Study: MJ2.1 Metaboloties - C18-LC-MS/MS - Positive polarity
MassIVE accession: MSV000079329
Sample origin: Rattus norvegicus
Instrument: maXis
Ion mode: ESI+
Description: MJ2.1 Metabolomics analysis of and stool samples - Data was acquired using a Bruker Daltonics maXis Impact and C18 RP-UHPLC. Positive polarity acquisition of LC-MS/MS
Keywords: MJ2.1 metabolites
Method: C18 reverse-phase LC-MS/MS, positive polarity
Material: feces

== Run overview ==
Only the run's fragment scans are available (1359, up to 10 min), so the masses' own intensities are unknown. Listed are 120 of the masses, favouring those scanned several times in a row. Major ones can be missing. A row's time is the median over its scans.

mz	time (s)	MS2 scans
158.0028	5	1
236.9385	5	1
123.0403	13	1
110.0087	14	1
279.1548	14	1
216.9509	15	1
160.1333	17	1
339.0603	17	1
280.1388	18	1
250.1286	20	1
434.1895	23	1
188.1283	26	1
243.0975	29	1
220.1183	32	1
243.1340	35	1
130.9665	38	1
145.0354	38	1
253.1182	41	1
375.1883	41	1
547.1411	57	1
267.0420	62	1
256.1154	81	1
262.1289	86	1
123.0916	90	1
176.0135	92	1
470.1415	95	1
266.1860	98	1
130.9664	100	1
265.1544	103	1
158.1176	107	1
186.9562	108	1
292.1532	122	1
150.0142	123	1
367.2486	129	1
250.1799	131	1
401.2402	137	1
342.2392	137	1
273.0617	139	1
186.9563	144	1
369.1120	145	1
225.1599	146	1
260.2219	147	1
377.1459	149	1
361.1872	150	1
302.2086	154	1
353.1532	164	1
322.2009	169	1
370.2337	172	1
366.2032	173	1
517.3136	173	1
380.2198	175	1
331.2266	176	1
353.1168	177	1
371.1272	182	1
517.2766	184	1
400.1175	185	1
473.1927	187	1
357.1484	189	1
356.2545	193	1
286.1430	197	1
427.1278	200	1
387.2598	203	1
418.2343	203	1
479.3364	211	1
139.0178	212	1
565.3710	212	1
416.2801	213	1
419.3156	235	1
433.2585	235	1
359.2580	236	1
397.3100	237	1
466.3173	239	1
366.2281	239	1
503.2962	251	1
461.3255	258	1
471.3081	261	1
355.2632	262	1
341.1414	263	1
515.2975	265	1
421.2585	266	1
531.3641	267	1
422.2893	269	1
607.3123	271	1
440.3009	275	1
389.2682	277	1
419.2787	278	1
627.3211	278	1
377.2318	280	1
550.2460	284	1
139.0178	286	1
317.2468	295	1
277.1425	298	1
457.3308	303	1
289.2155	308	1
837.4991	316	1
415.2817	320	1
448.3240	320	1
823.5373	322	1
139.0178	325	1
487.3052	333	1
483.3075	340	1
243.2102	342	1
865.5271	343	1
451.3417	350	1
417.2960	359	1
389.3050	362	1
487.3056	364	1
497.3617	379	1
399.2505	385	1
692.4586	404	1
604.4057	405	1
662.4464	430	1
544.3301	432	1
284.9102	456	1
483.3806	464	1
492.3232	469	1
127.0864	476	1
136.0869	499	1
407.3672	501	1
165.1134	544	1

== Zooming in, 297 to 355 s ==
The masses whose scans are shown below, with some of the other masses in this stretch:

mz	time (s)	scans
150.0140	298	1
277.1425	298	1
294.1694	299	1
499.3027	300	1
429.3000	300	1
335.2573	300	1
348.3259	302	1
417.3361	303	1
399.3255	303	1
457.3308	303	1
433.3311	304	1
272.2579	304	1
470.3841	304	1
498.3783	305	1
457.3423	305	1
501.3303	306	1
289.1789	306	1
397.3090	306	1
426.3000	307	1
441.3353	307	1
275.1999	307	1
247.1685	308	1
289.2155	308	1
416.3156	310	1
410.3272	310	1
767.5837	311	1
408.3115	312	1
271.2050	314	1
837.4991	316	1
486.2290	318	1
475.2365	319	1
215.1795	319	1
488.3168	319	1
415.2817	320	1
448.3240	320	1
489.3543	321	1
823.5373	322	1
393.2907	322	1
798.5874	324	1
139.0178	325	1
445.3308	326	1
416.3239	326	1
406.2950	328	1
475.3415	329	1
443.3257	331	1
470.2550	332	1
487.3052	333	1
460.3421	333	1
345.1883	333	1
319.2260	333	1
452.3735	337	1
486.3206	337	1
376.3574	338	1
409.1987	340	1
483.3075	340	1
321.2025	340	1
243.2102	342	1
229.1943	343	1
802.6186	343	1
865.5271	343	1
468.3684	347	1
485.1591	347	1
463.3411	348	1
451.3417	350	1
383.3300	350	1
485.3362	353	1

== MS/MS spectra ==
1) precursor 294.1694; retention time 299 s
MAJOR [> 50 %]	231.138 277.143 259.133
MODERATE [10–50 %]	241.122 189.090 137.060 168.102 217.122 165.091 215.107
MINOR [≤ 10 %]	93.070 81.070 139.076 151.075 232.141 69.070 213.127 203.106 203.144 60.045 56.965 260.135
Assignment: C16H24NO4+; most likely C16H20O4 as [M+NH4]+. No structure assigned.
Peak assignments: 69.070 C5H9+; 81.070 C6H9+; 93.070 C7H9+; 137.060 C8H9O2+ (C8H15NO2 lost); 139.076 C8H11O2+ (C8H13NO2 lost); 151.075 C9H11O2+ (C7H13NO2 lost); 165.091 C10H13O2+ (C6H11NO2 lost); 168.102 C9H14NO2+ (C7H10O2 lost); 203.106 C13H15O2+ (C3H9NO2 lost); 203.144 C14H19O+ (C2H5NO3 lost); 213.127 C15H17O+; 215.107 C14H15O2+; 217.122 C14H17O2+ (C2H7NO2 lost); 231.138 C15H19O2+ (CH5NO2 lost); 241.122 C16H17O2+ (2 H2O + NH3 lost); 259.133 C16H19O3+ (H2O + NH3 lost); 277.143 C16H21O4+ (NH3 lost)
Possible structures for C16H20O4 [M+NH4]+ (probability): CC1=C(C)C(=O)C(CCC2(C)CCC(=O)O2)=C(C)C1=O, p=0.24; CC(=CCC1=C(C)C(=O)C(C)=C(C)C1=O)CCC(=O)O, p=0.16; other, p=0.60

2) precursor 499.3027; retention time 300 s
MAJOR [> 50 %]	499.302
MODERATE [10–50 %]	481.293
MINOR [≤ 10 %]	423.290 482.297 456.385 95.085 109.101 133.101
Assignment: C28H44NaO6+; most likely C28H44O6 as [M+Na]+. No structure assigned.
Peak assignments: 95.085 C7H11+; 109.101 C8H13+; 133.101 C10H13+; 423.290 C28H39O3+; 481.293 C28H42NaO5+ (H2O lost); 499.302 C28H44NaO6+ precursor

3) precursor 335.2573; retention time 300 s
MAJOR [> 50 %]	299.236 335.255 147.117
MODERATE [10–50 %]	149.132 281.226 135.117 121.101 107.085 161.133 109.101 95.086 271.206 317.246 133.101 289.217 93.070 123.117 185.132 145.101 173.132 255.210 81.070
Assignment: [M+H]+ of C21H34O3; a weak lead is 11-Keto-pregnanediol, CC(O)C1CCC2C3CCC4CC(O)CCC4(C)C3C(=O)CC12C or something close to it.
Peak assignments: 81.070 C6H9+; 93.070 C7H9+; 95.086 C7H11+; 107.085 C8H11+; 109.101 C8H13+; 121.101 C9H13+; 123.117 C9H15+; 133.101 C10H13+; 135.117 C10H15+; 145.101 C11H13+ (C10H22O3 lost); 147.117 C11H15+ (C10H20O3 lost); 149.132 C11H17+ (C10H18O3 lost); 161.133 C12H17+ (C9H18O3 lost); 173.132 C13H17+ (C8H18O3 lost); 255.210 C19H27+; 271.206 C19H27O+; 281.226 C21H29+ (3 H2O lost); 289.217 C19H29O2+ (C2H6O lost); 299.236 C21H31O+ (2 H2O lost); 335.255 C21H35O3+ precursor

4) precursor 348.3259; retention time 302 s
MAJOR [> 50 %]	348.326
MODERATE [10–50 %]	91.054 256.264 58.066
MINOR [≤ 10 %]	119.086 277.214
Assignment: Ion formula C23H42NO+; adduct and structure open. Likely class: Benzene and substituted derivatives.
Peak assignments: 58.066 C3H8N+; 91.054 C7H7+; 119.086 C9H11+; 256.264 C16H34NO+ (C7H8 lost); 348.326 C23H42NO+ precursor

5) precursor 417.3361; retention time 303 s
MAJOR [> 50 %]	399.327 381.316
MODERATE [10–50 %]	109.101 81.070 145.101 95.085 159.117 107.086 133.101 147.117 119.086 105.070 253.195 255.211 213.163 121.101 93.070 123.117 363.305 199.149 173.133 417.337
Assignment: Ion formula C27H45O3+; adduct and structure open.
Peak assignments: 81.070 C6H9+; 93.070 C7H9+; 95.085 C7H11+; 105.070 C8H9+; 107.086 C8H11+; 109.101 C8H13+; 119.086 C9H11+; 121.101 C9H13+; 123.117 C9H15+; 133.101 C10H13+; 145.101 C11H13+; 147.117 C11H15+; 159.117 C12H15+; 173.133 C13H17+; 199.149 C15H19+; 213.163 C16H21+; 255.211 C19H27+ (C8H18O3 lost); 363.305 C27H39+ (3 H2O lost); 381.316 C27H41O+ (2 H2O lost); 399.327 C27H43O2+ (H2O lost); 417.337 C27H45O3+ precursor

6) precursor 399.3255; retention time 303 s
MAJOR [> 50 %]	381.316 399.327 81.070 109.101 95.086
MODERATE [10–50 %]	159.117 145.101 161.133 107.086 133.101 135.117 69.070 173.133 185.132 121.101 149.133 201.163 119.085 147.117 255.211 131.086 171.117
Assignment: Ion formula C27H43O2+; adduct and structure open. Likely class: Steroids and steroid derivatives.
Peak assignments: 69.070 C5H9+; 81.070 C6H9+; 95.086 C7H11+; 107.086 C8H11+; 109.101 C8H13+; 119.085 C9H11+; 121.101 C9H13+; 131.086 C10H11+; 133.101 C10H13+; 135.117 C10H15+; 145.101 C11H13+; 147.117 C11H15+; 149.133 C11H17+; 159.117 C12H15+; 161.133 C12H17+; 171.117 C13H15+; 173.133 C13H17+; 185.132 C14H17+; 201.163 C15H21+ (C12H22O2 lost); 255.211 C19H27+ (C8H16O2 lost); 381.316 C27H41O+ (H2O lost); 399.327 C27H43O2+ precursor

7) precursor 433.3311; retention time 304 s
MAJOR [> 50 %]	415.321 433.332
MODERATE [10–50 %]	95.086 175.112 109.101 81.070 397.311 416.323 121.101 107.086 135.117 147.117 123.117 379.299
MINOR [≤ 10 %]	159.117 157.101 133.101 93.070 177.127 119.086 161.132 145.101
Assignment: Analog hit: cholestan-6-oxo-3,5-diol (LMST01010126) | CC(C)CCCC(C)C1CCC2C3CC(=O)C4(O)CC(O)CCC4(C)C3CCC12C | [M+H-H2O]+ | delta +31.9898 | +O2. Ion formula C27H45O4+. Suggests two more oxygens. The scaffold is a hypothesis.
Peak assignments: 81.070 C6H9+; 93.070 C7H9+; 95.086 C7H11+; 107.086 C8H11+; 109.101 C8H13+; 119.086 C9H11+; 121.101 C9H13+; 123.117 C9H15+; 133.101 C10H13+; 135.117 C10H15+; 145.101 C11H13+; 147.117 C11H15+; 157.101 C12H13+; 159.117 C12H15+; 161.132 C12H17+; 175.112 C12H15O+; 397.311 C27H41O2+ (2 H2O lost); 415.321 C27H43O3+ (H2O lost); 433.332 C27H45O4+ precursor

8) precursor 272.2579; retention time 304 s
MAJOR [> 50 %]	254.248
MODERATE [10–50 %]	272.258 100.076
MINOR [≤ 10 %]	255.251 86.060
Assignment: C16H34NO2+; most likely C16H33NO2 as [M+H]+. No structure assigned.
Peak assignments: 86.060 C4H8NO+ (C12H26O lost); 100.076 C5H10NO+ (C11H24O lost); 254.248 C16H32NO+ (H2O lost); 272.258 C16H34NO2+ precursor
Possible structures for C16H33NO2 [M+H]+ (probability): CCCCCCCCCCCCN1CCOC(O)C1 (in silico), p=0.11; other, p=0.89

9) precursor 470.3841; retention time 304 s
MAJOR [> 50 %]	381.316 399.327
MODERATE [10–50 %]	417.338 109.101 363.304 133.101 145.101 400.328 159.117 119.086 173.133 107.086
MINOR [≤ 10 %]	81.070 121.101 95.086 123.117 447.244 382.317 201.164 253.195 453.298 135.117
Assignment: C27H52NO5+; most likely C27H48O5 as [M+NH4]+. No structure assigned. Likely class: Steroids and steroid derivatives.
Peak assignments: 81.070 C6H9+; 95.086 C7H11+; 107.086 C8H11+; 109.101 C8H13+; 119.086 C9H11+; 121.101 C9H13+; 123.117 C9H15+; 133.101 C10H13+; 135.117 C10H15+; 145.101 C11H13+; 159.117 C12H15+; 173.133 C13H17+; 201.164 C15H21+; 253.195 C19H25+; 381.316 C27H41O+; 399.327 C27H43O2+; 417.338 C27H45O3+ (2 H2O + NH3 lost)
Possible structures for C27H48O5 [M+NH4]+ (probability): 5beta-Bufol, CC(CCCC(C)(O)CO)C1CCC2C3C(O)CC4CC(O)CCC4(C)C3CC(O)C12C, p=0.14; 5b-Cholestane-3a,7a,12a,24,25-pentol, CC(CCC(O)C(C)(C)O)C1CCC2C3C(O)CC4CC(O)CCC4(C)C3CC(O)C12C, p=0.08; 5b-Cholestane-3a,7a,12a,23R,25-pentol, CC(CC(O)CC(C)(C)O)C1CCC2C3C(O)CC4CC(O)CCC4(C)C3CC(O)C12C, p=0.05; 5beta-cholestane-3alpha,7alpha,12alpha,24,26-pentol, CC(CO)C(O)CCC(C)C1CCC2C3C(O)CC4CC(O)CCC4(C)C3CC(O)C12C, p=0.04; other, p=0.69

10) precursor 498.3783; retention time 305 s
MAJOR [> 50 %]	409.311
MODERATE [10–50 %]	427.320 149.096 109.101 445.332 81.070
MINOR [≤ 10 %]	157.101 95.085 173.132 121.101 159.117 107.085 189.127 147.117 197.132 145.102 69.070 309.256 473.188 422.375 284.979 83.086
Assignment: C28H52NO6+; most likely C28H48O6 as [M+NH4]+. No structure assigned. Likely class: Steroids and steroid derivatives.
Peak assignments: 69.070 C5H9+; 81.070 C6H9+; 83.086 C6H11+; 95.085 C7H11+; 107.085 C8H11+; 109.101 C8H13+; 121.101 C9H13+; 145.102 C11H13+; 147.117 C11H15+; 149.096 C10H13O+; 157.101 C12H13+; 159.117 C12H15+; 173.132 C13H17+; 189.127 C13H17O+; 197.132 C15H17+; 409.311 C28H41O2+; 427.320 C28H43O3+; 445.332 C28H45O4+ (2 H2O + NH3 lost)
Possible structures for C28H48O6 [M+NH4]+ (probability): CC(C)C(CCC(C)C1CCC2C3C(O)CC4CC(O)C(O)CC4(C)C3CC(O)C12C)C(=O)O, p=0.06; CC(CCC(C)(O)C(C)C(=O)O)C1CCC2C3C(O)CC4CC(O)CCC4(C)C3CC(O)C12C, p=0.04; other, p=0.90

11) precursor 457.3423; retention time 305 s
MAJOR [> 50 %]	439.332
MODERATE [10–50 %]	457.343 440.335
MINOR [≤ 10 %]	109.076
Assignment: C28H45N2O3+; most likely C28H44N2O3 as [M+H]+. No structure assigned.
Peak assignments: 109.076 C6H9N2+; 439.332 C28H43N2O2+ (H2O lost); 457.343 C28H45N2O3+ precursor

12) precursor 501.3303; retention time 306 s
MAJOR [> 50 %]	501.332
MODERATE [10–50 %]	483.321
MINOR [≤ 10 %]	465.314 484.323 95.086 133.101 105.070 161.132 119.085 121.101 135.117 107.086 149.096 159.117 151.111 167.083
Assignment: Tentative composition C27H46N2NaO5+.
Peak assignments: 95.086 C7H11+; 105.070 C8H9+; 107.086 C8H11+; 119.085 C9H11+; 121.101 C9H13+; 133.101 C10H13+; 135.117 C10H15+; 149.096 C10H13O+; 151.111 C10H15O+; 159.117 C12H15+; 161.132 C12H17+; 483.321 C27H44N2NaO4+ (H2O lost); 501.332 C27H46N2NaO5+ precursor

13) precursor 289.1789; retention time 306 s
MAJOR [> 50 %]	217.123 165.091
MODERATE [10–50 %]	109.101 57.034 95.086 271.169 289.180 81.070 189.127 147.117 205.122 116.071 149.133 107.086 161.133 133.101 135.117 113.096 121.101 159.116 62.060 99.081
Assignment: Ion formula C18H25O3+; adduct and structure open.
Peak assignments: 57.034 C3H5O+; 81.070 C6H9+; 95.086 C7H11+ (C11H14O3 lost); 99.081 C6H11O+ (C12H14O2 lost); 107.086 C8H11+ (C10H14O3 lost); 109.101 C8H13+ (C10H12O3 lost); 113.096 C7H13O+ (C11H12O2 lost); 121.101 C9H13+ (C9H12O3 lost); 133.101 C10H13+ (C8H12O3 lost); 135.117 C10H15+ (C8H10O3 lost); 147.117 C11H15+ (C7H10O3 lost); 149.133 C11H17+ (C7H8O3 lost); 159.116 C12H15+ (C6H10O3 lost); 161.133 C12H17+ (C6H8O3 lost); 165.091 C10H13O2+ (C8H12O lost); 189.127 C13H17O+ (C5H8O2 lost); 205.122 C13H17O2+ (C5H8O lost); 217.123 C14H17O2+ (C4H8O lost); 271.169 C18H23O2+ (H2O lost); 289.180 C18H25O3+ precursor

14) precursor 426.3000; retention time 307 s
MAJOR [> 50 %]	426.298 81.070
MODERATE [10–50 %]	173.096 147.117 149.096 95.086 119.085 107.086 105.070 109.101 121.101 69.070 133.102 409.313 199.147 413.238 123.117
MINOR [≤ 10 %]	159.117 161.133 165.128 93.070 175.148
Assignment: Ion formula C27H40NO3+; adduct and structure open.
Peak assignments: 69.070 C5H9+; 81.070 C6H9+; 93.070 C7H9+; 95.086 C7H11+; 105.070 C8H9+; 107.086 C8H11+; 109.101 C8H13+; 119.085 C9H11+; 121.101 C9H13+; 123.117 C9H15+; 133.102 C10H13+; 147.117 C11H15+; 149.096 C10H13O+; 159.117 C12H15+; 161.133 C12H17+; 165.128 C11H17O+; 173.096 C12H13O+; 175.148 C13H19+; 426.298 C27H40NO3+ precursor

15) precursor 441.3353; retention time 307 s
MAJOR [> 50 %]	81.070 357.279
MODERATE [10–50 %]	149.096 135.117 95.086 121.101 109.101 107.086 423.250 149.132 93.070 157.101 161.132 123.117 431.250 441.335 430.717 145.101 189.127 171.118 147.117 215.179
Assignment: Ion formula C29H45O3+; adduct and structure open.
Peak assignments: 81.070 C6H9+; 93.070 C7H9+; 95.086 C7H11+; 107.086 C8H11+; 109.101 C8H13+; 121.101 C9H13+; 123.117 C9H15+; 135.117 C10H15+; 145.101 C11H13+; 147.117 C11H15+; 149.096 C10H13O+; 149.132 C11H17+; 157.101 C12H13+; 161.132 C12H17+; 189.127 C13H17O+; 215.179 C16H23+; 357.279 C24H37O2+ (C5H8O lost); 441.335 C29H45O3+ precursor
Possible structures for C29H44O3 [M+H]+ (probability): Vatiquinone, CC(C)=CCCC(C)=CCCC(C)=CCCC(C)(O)CCC1=C(C)C(=O)C(C)=C(C)C1=O, p=0.15; C=C1C(=CC=C2CCCC3(C)C(C(C)CCCC=CC(C)(C)O)=CCC23)CC(O)CC1O, p=0.06; other, p=0.79

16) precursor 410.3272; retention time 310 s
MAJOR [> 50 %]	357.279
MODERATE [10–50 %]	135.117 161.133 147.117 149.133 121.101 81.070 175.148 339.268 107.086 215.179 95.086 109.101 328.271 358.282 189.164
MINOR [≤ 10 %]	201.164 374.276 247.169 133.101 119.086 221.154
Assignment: [M+NH4]+ of C24H40O4; probably Deoxycholic acid, CC(CCC(=O)O)C1CCC2C3CCC4CC(O)CCC4(C)C3CC(O)C12C or a near isomer.
Peak assignments: 81.070 C6H9+; 95.086 C7H11+; 107.086 C8H11+; 109.101 C8H13+; 119.086 C9H11+; 121.101 C9H13+; 133.101 C10H13+; 135.117 C10H15+; 147.117 C11H15+; 149.133 C11H17+; 161.133 C12H17+; 175.148 C13H19+; 189.164 C14H21+; 201.164 C15H21+; 215.179 C16H23+; 221.154 C14H21O2+ (C10H23NO2 lost); 339.268 C24H35O+; 357.279 C24H37O2+ (2 H2O + NH3 lost)
Possible structures for C24H40O4 [M+NH4]+ (probability): Deoxycholic acid, CC(CCC(=O)O)C1CCC2C3CCC4CC(O)CCC4(C)C3CC(O)C12C, p=0.20; Hyodeoxycholic acid, CC(CCC(=O)O)C1CCC2C3CC(O)C4CC(O)CCC4(C)C3CCC12C, p=0.08; ChenoDeoxyCholic acid, CC(CCC(=O)O)C1CCC2C3C(O)CC4CC(O)CCC4(C)C3CCC12C, p=0.08; CC(CCC(=O)O)C1CCC2C3CCC4CC(O)CCC4(C)C3C(O)CC12C, p=0.04; 11beta,12beta-Dihydroxy-5beta-cholan-24-oic Acid, CC(CCC(=O)O)C1CCC2C3CCC4CCCCC4(C)C3C(O)C(O)C12C, p=0.04; other, p=0.56

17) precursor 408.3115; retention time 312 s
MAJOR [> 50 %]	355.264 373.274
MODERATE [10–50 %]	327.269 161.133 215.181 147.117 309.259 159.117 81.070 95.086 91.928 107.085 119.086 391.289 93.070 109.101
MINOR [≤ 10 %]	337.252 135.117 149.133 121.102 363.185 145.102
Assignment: [M+NH4]+ of C24H38O4; best candidate, uncertain: 12-Ketolithocholic acid, CC(CCC(=O)O)C1CCC2C3CCC4CC(O)CCC4(C)C3CC(=O)C12C.
Peak assignments: 81.070 C6H9+; 93.070 C7H9+; 95.086 C7H11+; 107.085 C8H11+; 109.101 C8H13+; 119.086 C9H11+; 121.102 C9H13+; 135.117 C10H15+; 145.102 C11H13+; 147.117 C11H15+; 149.133 C11H17+; 159.117 C12H15+; 161.133 C12H17+; 309.259 C23H33+; 327.269 C23H35O+; 337.252 C24H33O+; 355.264 C24H35O2+ (2 H2O + NH3 lost); 373.274 C24H37O3+ (H2O + NH3 lost)
Possible structures for C24H38O4 [M+NH4]+ (probability): 12-Ketolithocholic acid, CC(CCC(=O)O)C1CCC2C3CCC4CC(O)CCC4(C)C3CC(=O)C12C, p=0.55; 7beta-Hydroxy-12-oxo-5beta-cholan-24-oic Acid, CC(CCC(=O)O)C1CCC2C3C(O)CC4CCCCC4(C)C3CC(=O)C12C, p=0.07; 3a,7k-chenodeoxy-cholic-acid, CC(CCC(=O)O)C1CCC2C3C(=O)CC4CC(O)CCC4(C)C3CCC12C, p=0.06; other, p=0.32

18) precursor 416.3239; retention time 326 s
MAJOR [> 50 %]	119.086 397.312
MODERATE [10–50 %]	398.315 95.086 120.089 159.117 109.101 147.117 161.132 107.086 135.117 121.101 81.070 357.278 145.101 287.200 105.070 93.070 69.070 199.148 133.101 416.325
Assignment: Ion formula C27H43O3+; adduct and structure open. Likely class: Steroids and steroid derivatives. What was isolated is the M+1 isotope of that ion.

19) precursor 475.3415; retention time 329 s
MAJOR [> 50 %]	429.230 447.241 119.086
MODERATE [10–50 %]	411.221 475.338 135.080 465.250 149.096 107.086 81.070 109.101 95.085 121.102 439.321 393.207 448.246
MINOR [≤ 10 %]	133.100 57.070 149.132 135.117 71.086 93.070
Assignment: Tentative composition C29H47O5+. Much of the strong signal is not assigned to this ion.

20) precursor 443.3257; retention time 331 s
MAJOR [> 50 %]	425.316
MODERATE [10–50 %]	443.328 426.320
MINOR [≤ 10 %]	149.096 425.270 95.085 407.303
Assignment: Ranked ion formulas (unconfirmed): C27H43N2O3+ 0.90. If right, neutral C27H42N2O3, [M+H]+. Assuming C27H43N2O3+: assigned product ions: 425.316 C27H41N2O2+, 149.096 C10H13O+, 95.085 C7H11+. Losses from the precursor: H2O to 425.316.

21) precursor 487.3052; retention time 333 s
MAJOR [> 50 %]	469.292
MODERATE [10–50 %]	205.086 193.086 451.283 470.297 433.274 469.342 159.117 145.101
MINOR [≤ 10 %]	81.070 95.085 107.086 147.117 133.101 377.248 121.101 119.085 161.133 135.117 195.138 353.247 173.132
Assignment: Ion formula C29H43O6+; adduct and structure open.
Peak assignments: 81.070 C6H9+; 95.085 C7H11+; 107.086 C8H11+; 119.085 C9H11+; 121.101 C9H13+; 133.101 C10H13+; 135.117 C10H15+; 145.101 C11H13+; 147.117 C11H15+; 159.117 C12H15+; 161.133 C12H17+; 173.132 C13H17+; 193.086 C11H13O3+; 195.138 C12H19O2+; 205.086 C12H13O3+; 353.247 C24H33O2+ (C5H10O4 lost); 377.248 C26H33O2+; 433.274 C29H37O3+ (3 H2O lost); 451.283 C29H39O4+ (2 H2O lost)
Possible structures for C29H42O6 [M+H]+ (probability): Kendomycin, CC1=CC(C)CCC2OC(C3=C(O)C(=O)C(C)=C4OC(O)(C=C43)C(C)CC(C)C1)C(C)C(O)C2C, p=0.12; other, p=0.88

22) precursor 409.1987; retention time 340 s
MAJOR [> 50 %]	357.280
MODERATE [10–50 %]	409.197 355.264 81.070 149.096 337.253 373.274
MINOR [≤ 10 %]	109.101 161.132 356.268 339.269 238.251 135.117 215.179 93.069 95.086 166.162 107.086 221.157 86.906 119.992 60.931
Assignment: Low-mass fragments fit 161.132 C12H17+, 149.096 C10H13O+, 135.117 C10H15+, 109.101 C8H13+, 107.086 C8H11+, 95.086 C7H11+, 93.069 C7H9+, 81.070 C6H9+.

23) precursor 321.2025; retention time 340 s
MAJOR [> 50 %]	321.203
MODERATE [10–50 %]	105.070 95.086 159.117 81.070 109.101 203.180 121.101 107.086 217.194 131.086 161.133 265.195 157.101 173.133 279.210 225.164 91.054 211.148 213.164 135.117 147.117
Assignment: Tentative composition C17H30NaO4+. Another ion of the same compound would help confirm this.
Peak assignments: 81.070 C6H9+; 91.054 C7H7+; 95.086 C7H11+; 105.070 C8H9+; 107.086 C8H11+; 109.101 C8H13+; 121.101 C9H13+; 131.086 C10H11+; 135.117 C10H15+ (C7H15NaO4 lost); 147.117 C11H15+; 157.101 C12H13+; 159.117 C12H15+; 161.133 C12H17+; 173.133 C13H17+; 203.180 C15H23+; 211.148 C16H19+; 213.164 C16H21+; 217.194 C16H25+; 225.164 C17H21+; 321.203 C17H30NaO4+ precursor

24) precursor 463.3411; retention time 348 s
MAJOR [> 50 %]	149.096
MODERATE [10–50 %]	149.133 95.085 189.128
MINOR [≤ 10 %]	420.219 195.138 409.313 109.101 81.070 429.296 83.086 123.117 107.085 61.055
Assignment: Tentative composition C28H47O5+. Another ion of the same compound would help confirm this.
Peak assignments: 81.070 C6H9+; 83.086 C6H11+; 95.085 C7H11+; 107.085 C8H11+; 109.101 C8H13+; 123.117 C9H15+; 149.096 C10H13O+; 149.133 C11H17+; 189.128 C13H17O+; 195.138 C12H19O2+

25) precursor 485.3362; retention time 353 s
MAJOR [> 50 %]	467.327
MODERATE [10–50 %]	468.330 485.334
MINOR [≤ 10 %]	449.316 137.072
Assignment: C29H45N2O4+; most likely C29H44N2O4 as [M+H]+. No structure assigned.
Peak assignments: 137.072 C7H9N2O+; 449.316 C29H41N2O2+ (2 H2O lost); 467.327 C29H43N2O3+ (H2O lost); 485.334 C29H45N2O4+ precursor

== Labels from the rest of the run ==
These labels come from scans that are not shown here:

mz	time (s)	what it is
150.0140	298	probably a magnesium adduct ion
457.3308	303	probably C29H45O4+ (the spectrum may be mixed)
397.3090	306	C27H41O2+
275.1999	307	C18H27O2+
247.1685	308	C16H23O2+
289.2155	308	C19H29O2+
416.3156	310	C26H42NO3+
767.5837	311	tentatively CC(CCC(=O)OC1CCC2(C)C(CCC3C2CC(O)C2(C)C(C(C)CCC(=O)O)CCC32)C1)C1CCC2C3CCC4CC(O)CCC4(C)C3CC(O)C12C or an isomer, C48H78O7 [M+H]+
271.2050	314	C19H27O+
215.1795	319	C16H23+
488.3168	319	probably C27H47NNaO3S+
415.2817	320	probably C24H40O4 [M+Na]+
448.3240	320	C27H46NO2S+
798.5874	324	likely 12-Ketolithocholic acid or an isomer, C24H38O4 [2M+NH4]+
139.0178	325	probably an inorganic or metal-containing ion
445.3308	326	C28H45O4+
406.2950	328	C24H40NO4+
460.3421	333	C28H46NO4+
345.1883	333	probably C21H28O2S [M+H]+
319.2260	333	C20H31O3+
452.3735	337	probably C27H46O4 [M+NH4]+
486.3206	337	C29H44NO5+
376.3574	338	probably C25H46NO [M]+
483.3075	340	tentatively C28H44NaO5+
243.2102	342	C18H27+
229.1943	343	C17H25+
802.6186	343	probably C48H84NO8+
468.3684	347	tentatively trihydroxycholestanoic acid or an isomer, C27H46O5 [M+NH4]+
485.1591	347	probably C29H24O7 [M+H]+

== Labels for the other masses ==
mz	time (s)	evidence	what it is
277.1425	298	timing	probably [M+H]+ of the molecule that gives 294.1694 (C16H20O4)
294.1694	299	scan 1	probably C16H20O4 [M+NH4]+
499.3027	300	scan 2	probably C28H44O6 [M+Na]+
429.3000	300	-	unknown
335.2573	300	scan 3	tentatively 11-Keto-pregnanediol or an isomer, C21H34O3 [M+H]+
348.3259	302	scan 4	C23H42NO+
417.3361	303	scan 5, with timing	probably [M+H-2H2O]+ of the molecule that gives 470.3841 (C27H48O5)
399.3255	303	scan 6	C27H43O2+
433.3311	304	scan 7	C27H45O4+
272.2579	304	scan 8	probably C16H33NO2 [M+H]+
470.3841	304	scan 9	probably C27H48O5 [M+NH4]+
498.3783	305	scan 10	probably C28H48O6 [M+NH4]+
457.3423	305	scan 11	probably C28H44N2O3 [M+H]+
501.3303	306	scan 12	tentatively C27H46N2NaO5+
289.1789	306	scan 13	C18H25O3+
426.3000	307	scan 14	C27H40NO3+
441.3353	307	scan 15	C29H45O3+
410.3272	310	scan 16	likely Deoxycholic acid or an isomer, C24H40O4 [M+NH4]+
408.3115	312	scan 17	tentatively 12-Ketolithocholic acid, C24H38O4 [M+NH4]+
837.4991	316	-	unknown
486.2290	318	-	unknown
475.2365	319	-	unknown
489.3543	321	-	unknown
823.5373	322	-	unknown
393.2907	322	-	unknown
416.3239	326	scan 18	perhaps an isotope peak of C27H43O3+
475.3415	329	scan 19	tentatively C29H47O5+ (the spectrum may be mixed)
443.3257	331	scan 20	unknown
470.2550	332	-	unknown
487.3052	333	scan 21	C29H43O6+
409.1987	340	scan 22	unknown
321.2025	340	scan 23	tentatively C17H30NaO4+
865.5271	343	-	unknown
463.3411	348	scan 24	tentatively C28H47O5+
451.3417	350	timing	probably [M+H]+ of the molecule that gives 468.3684 (tentatively trihydroxycholestanoic acid or an isomer)
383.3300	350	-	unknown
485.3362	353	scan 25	probably C29H44N2O4 [M+H]+

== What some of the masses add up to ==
- At 299 s, 2 masses probably come from one molecule, C16H20O4: 294.1694 [M+NH4]+ and 277.1425 [M+H]+.
- At 304 s, 2 masses probably come from one molecule, C27H48O5: 470.3841 [M+NH4]+ and 417.3361 [M+H-2H2O]+.
- At 347 s, 2 masses probably come from one molecule, tentatively trihydroxycholestanoic acid or an isomer (C27H46O5): 468.3684 [M+NH4]+ and 451.3417 [M+H]+.